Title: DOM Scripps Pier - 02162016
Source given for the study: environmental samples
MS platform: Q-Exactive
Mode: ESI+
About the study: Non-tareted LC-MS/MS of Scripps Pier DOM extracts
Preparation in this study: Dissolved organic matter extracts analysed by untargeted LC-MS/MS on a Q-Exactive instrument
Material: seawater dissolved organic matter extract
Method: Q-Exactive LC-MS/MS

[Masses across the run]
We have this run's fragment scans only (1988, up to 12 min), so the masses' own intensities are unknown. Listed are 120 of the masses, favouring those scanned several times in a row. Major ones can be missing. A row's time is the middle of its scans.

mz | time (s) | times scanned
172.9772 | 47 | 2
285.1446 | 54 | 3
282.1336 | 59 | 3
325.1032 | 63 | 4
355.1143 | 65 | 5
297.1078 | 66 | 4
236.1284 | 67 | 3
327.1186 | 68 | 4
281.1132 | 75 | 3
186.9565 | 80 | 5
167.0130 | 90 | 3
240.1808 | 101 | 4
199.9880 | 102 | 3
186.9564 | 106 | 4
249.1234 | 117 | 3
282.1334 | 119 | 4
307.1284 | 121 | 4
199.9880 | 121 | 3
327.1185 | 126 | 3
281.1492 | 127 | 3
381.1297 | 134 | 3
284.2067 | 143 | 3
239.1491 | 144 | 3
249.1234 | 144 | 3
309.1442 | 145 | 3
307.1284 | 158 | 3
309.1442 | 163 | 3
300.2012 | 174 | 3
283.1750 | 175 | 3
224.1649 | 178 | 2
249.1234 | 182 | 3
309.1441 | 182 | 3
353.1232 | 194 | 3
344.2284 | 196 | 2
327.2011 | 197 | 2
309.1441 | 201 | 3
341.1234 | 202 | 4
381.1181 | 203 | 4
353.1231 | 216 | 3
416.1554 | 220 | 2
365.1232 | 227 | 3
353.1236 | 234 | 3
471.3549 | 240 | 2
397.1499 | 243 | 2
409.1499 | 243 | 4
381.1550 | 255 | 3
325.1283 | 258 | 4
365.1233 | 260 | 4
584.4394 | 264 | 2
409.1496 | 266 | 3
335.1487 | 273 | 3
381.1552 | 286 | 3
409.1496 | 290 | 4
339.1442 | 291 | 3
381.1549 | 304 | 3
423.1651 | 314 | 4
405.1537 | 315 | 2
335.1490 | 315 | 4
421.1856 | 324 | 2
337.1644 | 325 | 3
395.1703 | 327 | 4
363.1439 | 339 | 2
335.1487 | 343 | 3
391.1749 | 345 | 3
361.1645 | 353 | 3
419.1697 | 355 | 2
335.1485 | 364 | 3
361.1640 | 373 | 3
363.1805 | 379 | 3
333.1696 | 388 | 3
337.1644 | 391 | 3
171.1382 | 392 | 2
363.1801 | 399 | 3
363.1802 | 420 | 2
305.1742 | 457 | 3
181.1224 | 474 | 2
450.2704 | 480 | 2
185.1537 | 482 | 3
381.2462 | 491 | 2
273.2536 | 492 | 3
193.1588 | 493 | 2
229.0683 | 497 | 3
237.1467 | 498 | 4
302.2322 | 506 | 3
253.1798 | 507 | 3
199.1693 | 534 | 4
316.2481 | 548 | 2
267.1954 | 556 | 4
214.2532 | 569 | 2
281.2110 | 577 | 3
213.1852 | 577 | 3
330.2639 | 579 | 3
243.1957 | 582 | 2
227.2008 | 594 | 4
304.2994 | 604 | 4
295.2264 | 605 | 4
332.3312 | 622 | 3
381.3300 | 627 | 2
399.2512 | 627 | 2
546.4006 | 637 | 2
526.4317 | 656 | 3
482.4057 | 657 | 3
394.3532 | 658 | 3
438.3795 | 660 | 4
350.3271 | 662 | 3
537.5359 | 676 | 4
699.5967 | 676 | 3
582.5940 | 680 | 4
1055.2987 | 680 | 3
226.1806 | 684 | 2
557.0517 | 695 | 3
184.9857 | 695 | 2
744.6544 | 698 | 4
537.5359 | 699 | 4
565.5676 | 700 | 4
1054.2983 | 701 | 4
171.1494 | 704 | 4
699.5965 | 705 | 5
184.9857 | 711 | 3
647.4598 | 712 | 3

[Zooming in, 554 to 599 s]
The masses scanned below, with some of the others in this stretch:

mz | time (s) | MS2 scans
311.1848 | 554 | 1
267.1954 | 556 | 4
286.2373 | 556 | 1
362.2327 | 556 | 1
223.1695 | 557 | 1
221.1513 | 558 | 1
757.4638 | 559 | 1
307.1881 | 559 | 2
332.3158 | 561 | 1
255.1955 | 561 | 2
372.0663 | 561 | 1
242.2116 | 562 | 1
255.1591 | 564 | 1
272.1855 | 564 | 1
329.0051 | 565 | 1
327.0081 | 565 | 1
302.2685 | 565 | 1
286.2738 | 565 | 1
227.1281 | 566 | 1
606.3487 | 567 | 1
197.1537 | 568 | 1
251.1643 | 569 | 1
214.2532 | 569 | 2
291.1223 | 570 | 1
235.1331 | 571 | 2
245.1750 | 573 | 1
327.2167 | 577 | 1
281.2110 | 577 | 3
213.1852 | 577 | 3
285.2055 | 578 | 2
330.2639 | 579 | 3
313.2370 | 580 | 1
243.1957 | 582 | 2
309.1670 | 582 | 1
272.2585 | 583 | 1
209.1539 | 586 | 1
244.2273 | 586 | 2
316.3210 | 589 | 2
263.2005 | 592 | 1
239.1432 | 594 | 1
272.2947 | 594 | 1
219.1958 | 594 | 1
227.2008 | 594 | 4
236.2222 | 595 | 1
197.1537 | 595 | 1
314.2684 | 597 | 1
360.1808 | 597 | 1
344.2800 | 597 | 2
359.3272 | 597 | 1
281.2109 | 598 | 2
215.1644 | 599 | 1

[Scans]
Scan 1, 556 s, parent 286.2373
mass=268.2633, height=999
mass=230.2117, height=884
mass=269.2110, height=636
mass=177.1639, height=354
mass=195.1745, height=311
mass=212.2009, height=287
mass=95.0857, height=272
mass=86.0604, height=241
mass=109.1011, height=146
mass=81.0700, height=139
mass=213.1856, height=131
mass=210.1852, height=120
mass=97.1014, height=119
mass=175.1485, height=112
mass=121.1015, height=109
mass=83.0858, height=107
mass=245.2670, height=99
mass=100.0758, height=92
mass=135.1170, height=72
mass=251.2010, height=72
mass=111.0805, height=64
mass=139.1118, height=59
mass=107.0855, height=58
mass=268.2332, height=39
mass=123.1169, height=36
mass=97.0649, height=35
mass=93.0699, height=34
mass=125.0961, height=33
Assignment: C16H32NO3+; most likely C16H31NO3 as [M+H]+. No structure assigned.
Peak formulas, by exact mass:
- 81.0700 C6H9+
- 83.0858 C6H11+
- 86.0604 C4H8NO+
- 95.0857 C7H11+
- 97.1014 C7H13+
- 100.0758 C5H10NO+
- 107.0855 C8H11+
- 109.1011 C8H13+
- 111.0805 C7H11O+
- 121.1015 C9H13+
- 135.1170 C10H15+
- 139.1118 C9H15O+
- 175.1485 C13H19+
- 177.1639 C13H21+
- 195.1745 C13H23O+
- 210.1852 C13H24NO+
- 212.2009 C13H26NO+
- 213.1856 C13H25O2+
- 230.2117 C13H28NO2+
- 251.2010 C16H27O2+
- 269.2110 C16H29O3+

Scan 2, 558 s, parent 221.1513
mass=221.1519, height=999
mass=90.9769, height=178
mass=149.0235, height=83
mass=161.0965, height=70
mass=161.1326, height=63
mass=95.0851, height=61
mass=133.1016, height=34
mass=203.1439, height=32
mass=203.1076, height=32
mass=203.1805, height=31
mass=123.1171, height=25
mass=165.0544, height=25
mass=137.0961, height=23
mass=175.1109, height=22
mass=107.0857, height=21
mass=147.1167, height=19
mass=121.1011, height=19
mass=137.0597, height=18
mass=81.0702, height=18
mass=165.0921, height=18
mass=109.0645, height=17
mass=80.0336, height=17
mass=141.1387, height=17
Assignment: Ion formula C12H22NaO2+; adduct and structure open. This ion alone may not settle the call.

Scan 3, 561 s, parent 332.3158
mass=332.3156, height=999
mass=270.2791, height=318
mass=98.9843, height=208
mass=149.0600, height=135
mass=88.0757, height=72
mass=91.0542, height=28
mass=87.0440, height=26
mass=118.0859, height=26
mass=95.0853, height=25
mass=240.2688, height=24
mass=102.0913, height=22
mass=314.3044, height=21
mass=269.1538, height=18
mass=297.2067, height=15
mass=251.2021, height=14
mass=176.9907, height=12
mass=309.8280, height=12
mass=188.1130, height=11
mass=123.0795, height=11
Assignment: Best ion formula, uncertain: C19H42NO3+.
Peak formulas, by exact mass:
- 87.0440 C4H7O2+
- 88.0757 C4H10NO+
- 91.0542 C7H7+
- 95.0853 C7H11+
- 102.0913 C5H12NO+
- 118.0859 C5H12NO2+
- 240.2688 C16H34N+
- 270.2791 C17H36NO+
- 332.3156 C19H42NO3+ (precursor)

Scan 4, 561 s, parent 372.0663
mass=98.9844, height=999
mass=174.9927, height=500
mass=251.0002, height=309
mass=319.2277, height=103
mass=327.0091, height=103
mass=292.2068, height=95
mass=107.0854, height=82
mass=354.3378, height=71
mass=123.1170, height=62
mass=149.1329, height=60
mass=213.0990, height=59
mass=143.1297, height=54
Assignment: Losses from the precursor: C2H7N to 327.0091. Low-mass fragments fit 149.1329 C11H17+, 143.1297 C6H15N4+, 123.1170 C9H15+, 107.0854 C8H11+. No confident formula. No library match.

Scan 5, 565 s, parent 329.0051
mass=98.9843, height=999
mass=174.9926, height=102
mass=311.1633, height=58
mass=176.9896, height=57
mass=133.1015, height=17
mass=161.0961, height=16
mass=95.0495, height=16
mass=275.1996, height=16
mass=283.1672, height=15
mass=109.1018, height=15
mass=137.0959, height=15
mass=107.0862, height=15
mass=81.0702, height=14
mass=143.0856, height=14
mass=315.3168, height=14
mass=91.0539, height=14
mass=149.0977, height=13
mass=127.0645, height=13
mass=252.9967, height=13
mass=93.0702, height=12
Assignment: Best ion formula, uncertain: C9H19Cl3O4P+. What was isolated is the M+2 isotope of that ion.

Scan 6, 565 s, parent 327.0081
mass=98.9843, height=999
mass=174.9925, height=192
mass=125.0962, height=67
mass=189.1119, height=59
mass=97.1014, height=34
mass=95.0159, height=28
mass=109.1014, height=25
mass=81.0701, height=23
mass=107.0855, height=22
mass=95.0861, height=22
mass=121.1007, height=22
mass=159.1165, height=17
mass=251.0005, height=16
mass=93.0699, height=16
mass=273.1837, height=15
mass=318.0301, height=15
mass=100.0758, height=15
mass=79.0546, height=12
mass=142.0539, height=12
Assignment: Best ion formula, uncertain: C9H19Cl3O4P+.
Peak formulas, by exact mass:
- 125.0962 C8H13O+
Candidates for C9H18Cl3O4P [M+H]+, with the chance of each:
- Tris(2-chloropropyl) phosphate, CC(Cl)COP(=O)(OCC(C)Cl)OCC(C)Cl: 37%
- Tris(1-chloro-2-propyl)phosphate, CC(CCl)OP(=O)(OC(C)CCl)OC(C)CCl: 17%
- bis(1-chloropropan-2-yl) 2-chloropropyl phosphate, CC(Cl)COP(=O)(OC(C)CCl)OC(C)CCl: 6%
- 1-chloropropan-2-yl bis(2-chloropropyl) phosphate, CC(Cl)COP(=O)(OCC(C)Cl)OC(C)CCl: 4%
- Tris(3-chloropropyl) phosphate, O=P(OCCCCl)(OCCCCl)OCCCCl: 4%
- something else: 32%

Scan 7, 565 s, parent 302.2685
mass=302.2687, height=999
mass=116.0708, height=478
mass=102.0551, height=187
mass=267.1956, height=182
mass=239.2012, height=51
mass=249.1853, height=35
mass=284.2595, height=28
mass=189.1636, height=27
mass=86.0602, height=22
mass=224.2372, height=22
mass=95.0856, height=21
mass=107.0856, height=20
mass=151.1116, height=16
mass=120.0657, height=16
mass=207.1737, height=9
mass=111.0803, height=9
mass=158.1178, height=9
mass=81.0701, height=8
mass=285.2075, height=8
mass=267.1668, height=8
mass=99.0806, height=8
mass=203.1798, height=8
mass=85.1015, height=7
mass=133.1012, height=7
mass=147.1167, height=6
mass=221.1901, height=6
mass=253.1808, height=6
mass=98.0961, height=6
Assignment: [M+H]+ of C17H35NO3; a weak lead is CCCCCCCCCCCCCNC(C(=O)O)C(C)O or something close to it.
Peak formulas, by exact mass:
- 86.0602 C4H8NO+
- 95.0856 C7H11+
- 102.0551 C4H8NO2+
- 107.0856 C8H11+
- 116.0708 C5H10NO2+
- 189.1636 C14H21+
- 224.2372 C15H30N+
- 239.2012 C15H27O2+
- 284.2595 C17H34NO2+
- 302.2687 C17H36NO3+ (precursor)

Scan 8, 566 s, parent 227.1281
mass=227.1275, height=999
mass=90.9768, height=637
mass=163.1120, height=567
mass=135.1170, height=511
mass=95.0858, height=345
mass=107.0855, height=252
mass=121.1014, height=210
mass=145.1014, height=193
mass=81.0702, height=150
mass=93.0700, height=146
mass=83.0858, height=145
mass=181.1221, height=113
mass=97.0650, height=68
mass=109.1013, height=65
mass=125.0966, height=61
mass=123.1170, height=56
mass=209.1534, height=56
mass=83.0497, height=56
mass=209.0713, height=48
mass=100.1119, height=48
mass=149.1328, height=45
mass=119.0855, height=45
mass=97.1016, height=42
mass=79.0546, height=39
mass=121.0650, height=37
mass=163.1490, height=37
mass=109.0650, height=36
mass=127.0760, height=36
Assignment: C12H19O4+; most likely C12H18O4 as [M+H]+. No structure assigned.
Peak formulas, by exact mass:
- 79.0546 C6H7+
- 81.0702 C6H9+
- 83.0497 C5H7O+
- 83.0858 C6H11+
- 93.0700 C7H9+
- 95.0858 C7H11+
- 97.0650 C6H9O+
- 97.1016 C7H13+
- 107.0855 C8H11+
- 109.0650 C7H9O+
- 109.1013 C8H13+
- 119.0855 C9H11+
- 121.0650 C8H9O+
- 121.1014 C9H13+
- 123.1170 C9H15+
- 125.0966 C8H13O+
- 127.0760 C7H11O2+
- 135.1170 C10H15+
- 145.1014 C11H13+
- 149.1328 C11H17+
- 163.1120 C11H15O+
- 181.1221 C11H17O2+
- 227.1275 C12H19O4+ (precursor)

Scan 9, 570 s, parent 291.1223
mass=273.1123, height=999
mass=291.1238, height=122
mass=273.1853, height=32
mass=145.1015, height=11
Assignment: Best ion formula, uncertain: C16H19O5+.
Peak formulas, by exact mass:
- 273.1123 C16H17O4+
- 291.1238 C16H19O5+ (precursor)

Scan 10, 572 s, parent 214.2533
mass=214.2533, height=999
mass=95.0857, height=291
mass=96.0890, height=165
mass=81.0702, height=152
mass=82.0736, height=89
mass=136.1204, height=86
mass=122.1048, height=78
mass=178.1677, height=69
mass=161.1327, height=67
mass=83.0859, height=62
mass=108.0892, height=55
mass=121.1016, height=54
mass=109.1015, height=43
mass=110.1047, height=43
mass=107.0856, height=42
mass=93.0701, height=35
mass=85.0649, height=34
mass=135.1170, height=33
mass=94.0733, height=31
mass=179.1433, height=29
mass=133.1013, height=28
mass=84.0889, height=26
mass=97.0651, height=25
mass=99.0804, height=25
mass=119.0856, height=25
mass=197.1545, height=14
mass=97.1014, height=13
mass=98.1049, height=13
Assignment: Best ion formula, uncertain: C14H32N+.

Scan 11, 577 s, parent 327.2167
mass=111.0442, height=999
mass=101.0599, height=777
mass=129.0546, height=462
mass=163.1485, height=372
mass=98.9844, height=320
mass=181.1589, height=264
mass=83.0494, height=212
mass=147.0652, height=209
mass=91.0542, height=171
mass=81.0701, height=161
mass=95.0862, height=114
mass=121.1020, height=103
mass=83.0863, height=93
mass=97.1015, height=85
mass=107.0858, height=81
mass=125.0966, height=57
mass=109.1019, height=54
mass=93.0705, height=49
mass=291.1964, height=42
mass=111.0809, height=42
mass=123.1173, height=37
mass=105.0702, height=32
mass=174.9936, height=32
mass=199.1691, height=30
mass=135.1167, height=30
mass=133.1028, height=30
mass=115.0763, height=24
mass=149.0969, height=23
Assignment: Best ion formula, uncertain: C18H31O5+.
Peak formulas, by exact mass:
- 81.0701 C6H9+
- 83.0494 C5H7O+
- 83.0863 C6H11+
- 91.0542 C7H7+
- 93.0705 C7H9+
- 95.0862 C7H11+
- 97.1015 C7H13+
- 101.0599 C5H9O2+
- 107.0858 C8H11+
- 109.1019 C8H13+
- 111.0442 C6H7O2+
- 111.0809 C7H11O+
- 121.1020 C9H13+
- 125.0966 C8H13O+
- 129.0546 C6H9O3+
- 147.0652 C6H11O4+
- 163.1485 C12H19+
- 181.1589 C12H21O+
- 291.1964 C18H27O3+

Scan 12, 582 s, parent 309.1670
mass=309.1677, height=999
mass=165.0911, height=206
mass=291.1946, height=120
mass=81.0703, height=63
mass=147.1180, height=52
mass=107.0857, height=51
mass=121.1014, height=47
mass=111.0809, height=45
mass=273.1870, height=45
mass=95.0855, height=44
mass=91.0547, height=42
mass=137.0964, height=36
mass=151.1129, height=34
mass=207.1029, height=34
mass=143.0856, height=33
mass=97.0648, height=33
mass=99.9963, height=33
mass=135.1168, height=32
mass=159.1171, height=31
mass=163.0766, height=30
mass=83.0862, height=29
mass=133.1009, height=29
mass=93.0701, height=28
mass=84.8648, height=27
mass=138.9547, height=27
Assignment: C15H26NaO5+; most likely C15H26O5 as [M+Na]+. No structure assigned. This ion alone may not settle the call.
Peak formulas, by exact mass:
- 81.0703 C6H9+
- 83.0862 C6H11+
- 91.0547 C7H7+
- 93.0701 C7H9+
- 95.0855 C7H11+
- 97.0648 C6H9O+
- 107.0857 C8H11+
- 111.0809 C7H11O+
- 121.1014 C9H13+
- 133.1009 C10H13+
- 135.1168 C10H15+
- 137.0964 C9H13O+
- 143.0856 C11H11+
- 147.1180 C11H15+
- 151.1129 C10H15O+
- 159.1171 C12H15+
- 163.0766 C10H11O2+
- 165.0911 C10H13O2+
- 207.1029 C12H15O3+
- 309.1677 C15H26NaO5+ (precursor)

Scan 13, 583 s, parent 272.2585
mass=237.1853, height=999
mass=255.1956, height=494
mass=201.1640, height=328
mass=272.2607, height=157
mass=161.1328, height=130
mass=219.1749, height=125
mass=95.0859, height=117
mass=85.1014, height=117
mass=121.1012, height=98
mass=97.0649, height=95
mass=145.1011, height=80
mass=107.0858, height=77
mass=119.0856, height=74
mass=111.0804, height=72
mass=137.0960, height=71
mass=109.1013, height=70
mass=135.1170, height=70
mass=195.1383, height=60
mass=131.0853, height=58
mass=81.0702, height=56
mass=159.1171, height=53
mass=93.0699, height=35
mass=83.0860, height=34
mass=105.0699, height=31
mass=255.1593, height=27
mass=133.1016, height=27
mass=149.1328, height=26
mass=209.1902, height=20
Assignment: Ion formula C16H34NO2+; adduct and structure open.

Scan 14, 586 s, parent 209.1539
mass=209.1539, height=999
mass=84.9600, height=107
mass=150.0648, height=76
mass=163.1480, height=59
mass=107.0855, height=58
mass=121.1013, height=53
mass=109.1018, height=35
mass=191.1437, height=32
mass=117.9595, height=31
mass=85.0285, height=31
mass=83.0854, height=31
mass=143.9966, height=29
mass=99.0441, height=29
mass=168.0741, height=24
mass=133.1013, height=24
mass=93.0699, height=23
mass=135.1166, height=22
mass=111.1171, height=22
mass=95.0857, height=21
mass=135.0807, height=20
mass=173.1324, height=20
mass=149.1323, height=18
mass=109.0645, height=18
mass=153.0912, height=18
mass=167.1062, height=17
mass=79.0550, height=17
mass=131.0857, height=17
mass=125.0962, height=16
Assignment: C13H21O2+; most likely C13H20O2 as [M+H]+. No structure assigned.
Peak formulas, by exact mass:
- 79.0550 C6H7+
- 83.0854 C6H11+
- 85.0285 C4H5O2+
- 93.0699 C7H9+
- 95.0857 C7H11+
- 99.0441 C5H7O2+
- 107.0855 C8H11+
- 109.0645 C7H9O+
- 109.1018 C8H13+
- 111.1171 C8H15+
- 121.1013 C9H13+
- 125.0962 C8H13O+
- 131.0857 C10H11+
- 133.1013 C10H13+
- 135.0807 C9H11O+
- 135.1166 C10H15+
- 149.1323 C11H17+
- 153.0912 C9H13O2+
- 163.1480 C12H19+
- 167.1062 C10H15O2+
- 173.1324 C13H17+
- 191.1437 C13H19O+
- 209.1539 C13H21O2+ (precursor)

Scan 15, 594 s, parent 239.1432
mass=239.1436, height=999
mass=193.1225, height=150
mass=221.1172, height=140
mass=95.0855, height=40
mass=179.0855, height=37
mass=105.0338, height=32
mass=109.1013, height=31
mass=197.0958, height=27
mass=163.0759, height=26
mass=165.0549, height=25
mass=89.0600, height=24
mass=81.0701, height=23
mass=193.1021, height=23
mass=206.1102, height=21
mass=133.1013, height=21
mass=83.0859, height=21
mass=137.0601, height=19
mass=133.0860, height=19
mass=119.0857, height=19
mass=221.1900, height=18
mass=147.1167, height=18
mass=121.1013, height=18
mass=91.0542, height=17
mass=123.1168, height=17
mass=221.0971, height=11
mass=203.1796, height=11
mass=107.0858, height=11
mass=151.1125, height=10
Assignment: Best ion formula, uncertain: C17H19O+. May be an in-source fragment.

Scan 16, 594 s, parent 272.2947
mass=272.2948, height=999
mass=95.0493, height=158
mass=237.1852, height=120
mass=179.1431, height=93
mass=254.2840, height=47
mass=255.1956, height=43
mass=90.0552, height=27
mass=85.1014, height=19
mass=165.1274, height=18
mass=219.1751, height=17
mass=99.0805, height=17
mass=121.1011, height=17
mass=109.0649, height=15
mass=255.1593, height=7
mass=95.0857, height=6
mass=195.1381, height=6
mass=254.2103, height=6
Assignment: Losses from the precursor: H2O to 254.2840. Low-mass fragments fit 85.1014 C6H13+. No confident formula. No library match.

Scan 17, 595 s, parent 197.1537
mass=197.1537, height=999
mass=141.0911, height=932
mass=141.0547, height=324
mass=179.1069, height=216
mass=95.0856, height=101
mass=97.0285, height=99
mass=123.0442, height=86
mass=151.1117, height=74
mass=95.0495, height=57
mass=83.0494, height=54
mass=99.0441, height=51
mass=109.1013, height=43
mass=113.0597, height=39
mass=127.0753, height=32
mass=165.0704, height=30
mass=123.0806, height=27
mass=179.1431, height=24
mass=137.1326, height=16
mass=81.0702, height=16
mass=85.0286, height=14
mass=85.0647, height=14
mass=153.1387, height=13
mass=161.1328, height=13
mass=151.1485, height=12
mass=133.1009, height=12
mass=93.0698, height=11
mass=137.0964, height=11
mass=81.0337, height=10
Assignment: C12H21O2+; most likely C12H20O2 as [M+H]+. No structure assigned.
Peak formulas, by exact mass:
- 83.0494 C5H7O+
- 95.0495 C6H7O+
- 95.0856 C7H11+
- 97.0285 C5H5O2+
- 99.0441 C5H7O2+
- 109.1013 C8H13+
- 113.0597 C6H9O2+
- 141.0911 C8H13O2+
- 151.1117 C10H15O+
- 197.1537 C12H21O2+ (precursor)

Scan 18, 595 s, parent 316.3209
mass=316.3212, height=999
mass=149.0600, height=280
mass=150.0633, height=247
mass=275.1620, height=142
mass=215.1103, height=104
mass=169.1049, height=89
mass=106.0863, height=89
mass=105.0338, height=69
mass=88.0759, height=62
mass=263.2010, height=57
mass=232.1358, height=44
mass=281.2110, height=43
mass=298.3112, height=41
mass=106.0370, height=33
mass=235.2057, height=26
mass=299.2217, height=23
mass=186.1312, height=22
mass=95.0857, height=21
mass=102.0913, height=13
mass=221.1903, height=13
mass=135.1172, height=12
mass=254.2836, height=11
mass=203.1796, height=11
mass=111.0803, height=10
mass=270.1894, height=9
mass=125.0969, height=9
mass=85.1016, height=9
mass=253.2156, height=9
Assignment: Best ion formula, uncertain: C19H42NO2+. This scan alone may not settle the call.

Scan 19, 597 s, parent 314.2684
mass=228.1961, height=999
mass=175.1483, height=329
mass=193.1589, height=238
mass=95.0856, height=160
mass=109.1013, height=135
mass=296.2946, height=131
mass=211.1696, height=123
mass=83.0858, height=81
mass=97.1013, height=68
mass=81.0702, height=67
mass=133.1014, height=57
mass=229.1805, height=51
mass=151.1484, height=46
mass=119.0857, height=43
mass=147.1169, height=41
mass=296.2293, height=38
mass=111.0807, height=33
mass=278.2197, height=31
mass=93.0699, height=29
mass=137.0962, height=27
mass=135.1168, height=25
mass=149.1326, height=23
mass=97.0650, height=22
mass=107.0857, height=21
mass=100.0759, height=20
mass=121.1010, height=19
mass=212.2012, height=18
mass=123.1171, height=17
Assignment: Best ion formula, uncertain: C18H36NO3+. This scan alone may not settle the call.
Peak formulas, by exact mass:
- 81.0702 C6H9+
- 83.0858 C6H11+
- 95.0856 C7H11+
- 97.1013 C7H13+
- 109.1013 C8H13+
- 119.0857 C9H11+
- 133.1014 C10H13+
- 147.1169 C11H15+
- 151.1484 C11H19+
- 211.1696 C13H23O2+
- 228.1961 C13H26NO2+
- 229.1805 C13H25O3+
Candidates for C18H35NO3 [M+H]+, with the chance of each:
- CCCCN(CCCC)C(=O)CCCCCCCCC(=O)O (in silico): 9%
- 10-(octylamino)-10-oxodecanoic acid, CCCCCCCCNC(=O)CCCCCCCCC(=O)O: 6%
- something else: 85%

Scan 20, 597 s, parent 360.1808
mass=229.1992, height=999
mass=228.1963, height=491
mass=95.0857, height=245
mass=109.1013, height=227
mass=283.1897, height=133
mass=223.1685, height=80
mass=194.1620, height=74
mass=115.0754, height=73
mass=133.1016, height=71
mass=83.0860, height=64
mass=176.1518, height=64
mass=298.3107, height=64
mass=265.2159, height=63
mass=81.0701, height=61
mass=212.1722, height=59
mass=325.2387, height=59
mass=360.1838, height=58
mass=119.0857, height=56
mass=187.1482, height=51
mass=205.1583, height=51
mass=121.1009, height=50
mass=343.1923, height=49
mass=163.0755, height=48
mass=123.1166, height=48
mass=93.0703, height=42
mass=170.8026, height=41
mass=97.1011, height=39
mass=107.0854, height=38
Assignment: Best ion formula, uncertain: C20H26NO5+. This scan alone may not settle the call. Much of the strong signal is not assigned to this ion.

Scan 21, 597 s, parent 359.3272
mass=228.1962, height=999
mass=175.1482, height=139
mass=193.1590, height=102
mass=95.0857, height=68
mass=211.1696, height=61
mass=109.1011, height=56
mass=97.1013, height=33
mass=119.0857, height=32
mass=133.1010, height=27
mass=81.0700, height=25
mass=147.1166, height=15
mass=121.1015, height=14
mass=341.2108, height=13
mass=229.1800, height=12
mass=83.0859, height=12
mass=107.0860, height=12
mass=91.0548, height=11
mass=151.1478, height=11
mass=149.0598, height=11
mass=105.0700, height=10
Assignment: Best ion formula, uncertain: C20H43N2O3+. The call may need more than this one scan.
Peak formulas, by exact mass:
- 95.0857 C7H11+
- 109.1011 C8H13+
- 175.1482 C13H19+
- 193.1590 C13H21O+
- 228.1962 C13H26NO2+

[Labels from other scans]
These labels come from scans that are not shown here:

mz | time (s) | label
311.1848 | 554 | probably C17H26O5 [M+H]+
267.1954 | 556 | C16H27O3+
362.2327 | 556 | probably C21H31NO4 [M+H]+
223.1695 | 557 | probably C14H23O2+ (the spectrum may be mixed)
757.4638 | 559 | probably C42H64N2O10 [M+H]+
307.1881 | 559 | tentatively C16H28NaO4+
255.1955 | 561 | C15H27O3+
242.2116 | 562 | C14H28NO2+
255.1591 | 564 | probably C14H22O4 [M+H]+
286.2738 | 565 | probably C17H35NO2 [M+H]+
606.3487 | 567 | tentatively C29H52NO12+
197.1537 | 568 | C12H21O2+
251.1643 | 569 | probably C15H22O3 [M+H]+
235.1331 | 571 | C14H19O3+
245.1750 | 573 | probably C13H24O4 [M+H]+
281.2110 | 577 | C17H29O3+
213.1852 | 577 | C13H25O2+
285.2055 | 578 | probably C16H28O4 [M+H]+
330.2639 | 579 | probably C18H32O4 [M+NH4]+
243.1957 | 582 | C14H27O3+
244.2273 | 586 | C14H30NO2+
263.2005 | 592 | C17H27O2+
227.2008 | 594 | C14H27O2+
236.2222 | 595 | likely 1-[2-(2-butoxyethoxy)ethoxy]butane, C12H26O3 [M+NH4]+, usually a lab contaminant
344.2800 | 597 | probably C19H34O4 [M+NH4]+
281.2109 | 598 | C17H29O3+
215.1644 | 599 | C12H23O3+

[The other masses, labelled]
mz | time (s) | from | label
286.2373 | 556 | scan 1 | probably C16H31NO3 [M+H]+
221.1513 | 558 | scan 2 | probably C12H22NaO2+
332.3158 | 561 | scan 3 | tentatively C19H42NO3+
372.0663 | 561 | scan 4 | unknown
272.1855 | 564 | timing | probably [M+NH4]+ of the molecule that gives 255.1591 (C14H22O4)
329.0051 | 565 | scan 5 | perhaps an isotope peak of C9H19Cl3O4P+
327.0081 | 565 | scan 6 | tentatively C9H19Cl3O4P+
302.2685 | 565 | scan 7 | tentatively CCCCCCCCCCCCCNC(C(=O)O)C(C)O or an isomer, C17H35NO3 [M+H]+
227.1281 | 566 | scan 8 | probably C12H18O4 [M+H]+
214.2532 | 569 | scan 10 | tentatively C14H32N+
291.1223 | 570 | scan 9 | tentatively C16H19O5+
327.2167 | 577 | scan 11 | tentatively C18H31O5+
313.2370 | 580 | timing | probably [M+H]+ of the molecule that gives 330.2639 (C18H32O4)
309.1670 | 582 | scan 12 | probably C15H26O5 [M+Na]+
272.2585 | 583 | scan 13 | probably C16H34NO2+
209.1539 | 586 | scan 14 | probably C13H20O2 [M+H]+
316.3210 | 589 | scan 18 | tentatively C19H42NO2+
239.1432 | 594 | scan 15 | tentatively C17H19O+
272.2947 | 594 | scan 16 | unknown
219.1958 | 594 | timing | probably [M+H]+ of the molecule that gives 236.2222 (likely 1-[2-(2-butoxyethoxy)ethoxy]butane), usually a lab contaminant
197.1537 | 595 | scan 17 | probably C12H20O2 [M+H]+
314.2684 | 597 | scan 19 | tentatively C18H36NO3+
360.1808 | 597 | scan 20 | tentatively C20H26NO5+ (the spectrum may be mixed)
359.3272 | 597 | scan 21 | tentatively C20H43N2O3+

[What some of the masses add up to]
- At 564 s, 2 masses probably come from one molecule, C14H22O4: 255.1591 [M+H]+ and 272.1855 [M+NH4]+.
- At 579 s, 2 masses probably come from one molecule, C18H32O4: 330.2639 [M+NH4]+ and 313.2370 [M+H]+.
- At 595 s, 2 masses probably come from one molecule, likely 1-[2-(2-butoxyethoxy)ethoxy]butane (C12H26O3), usually a lab contaminant: 236.2222 [M+NH4]+ and 219.1958 [M+H]+.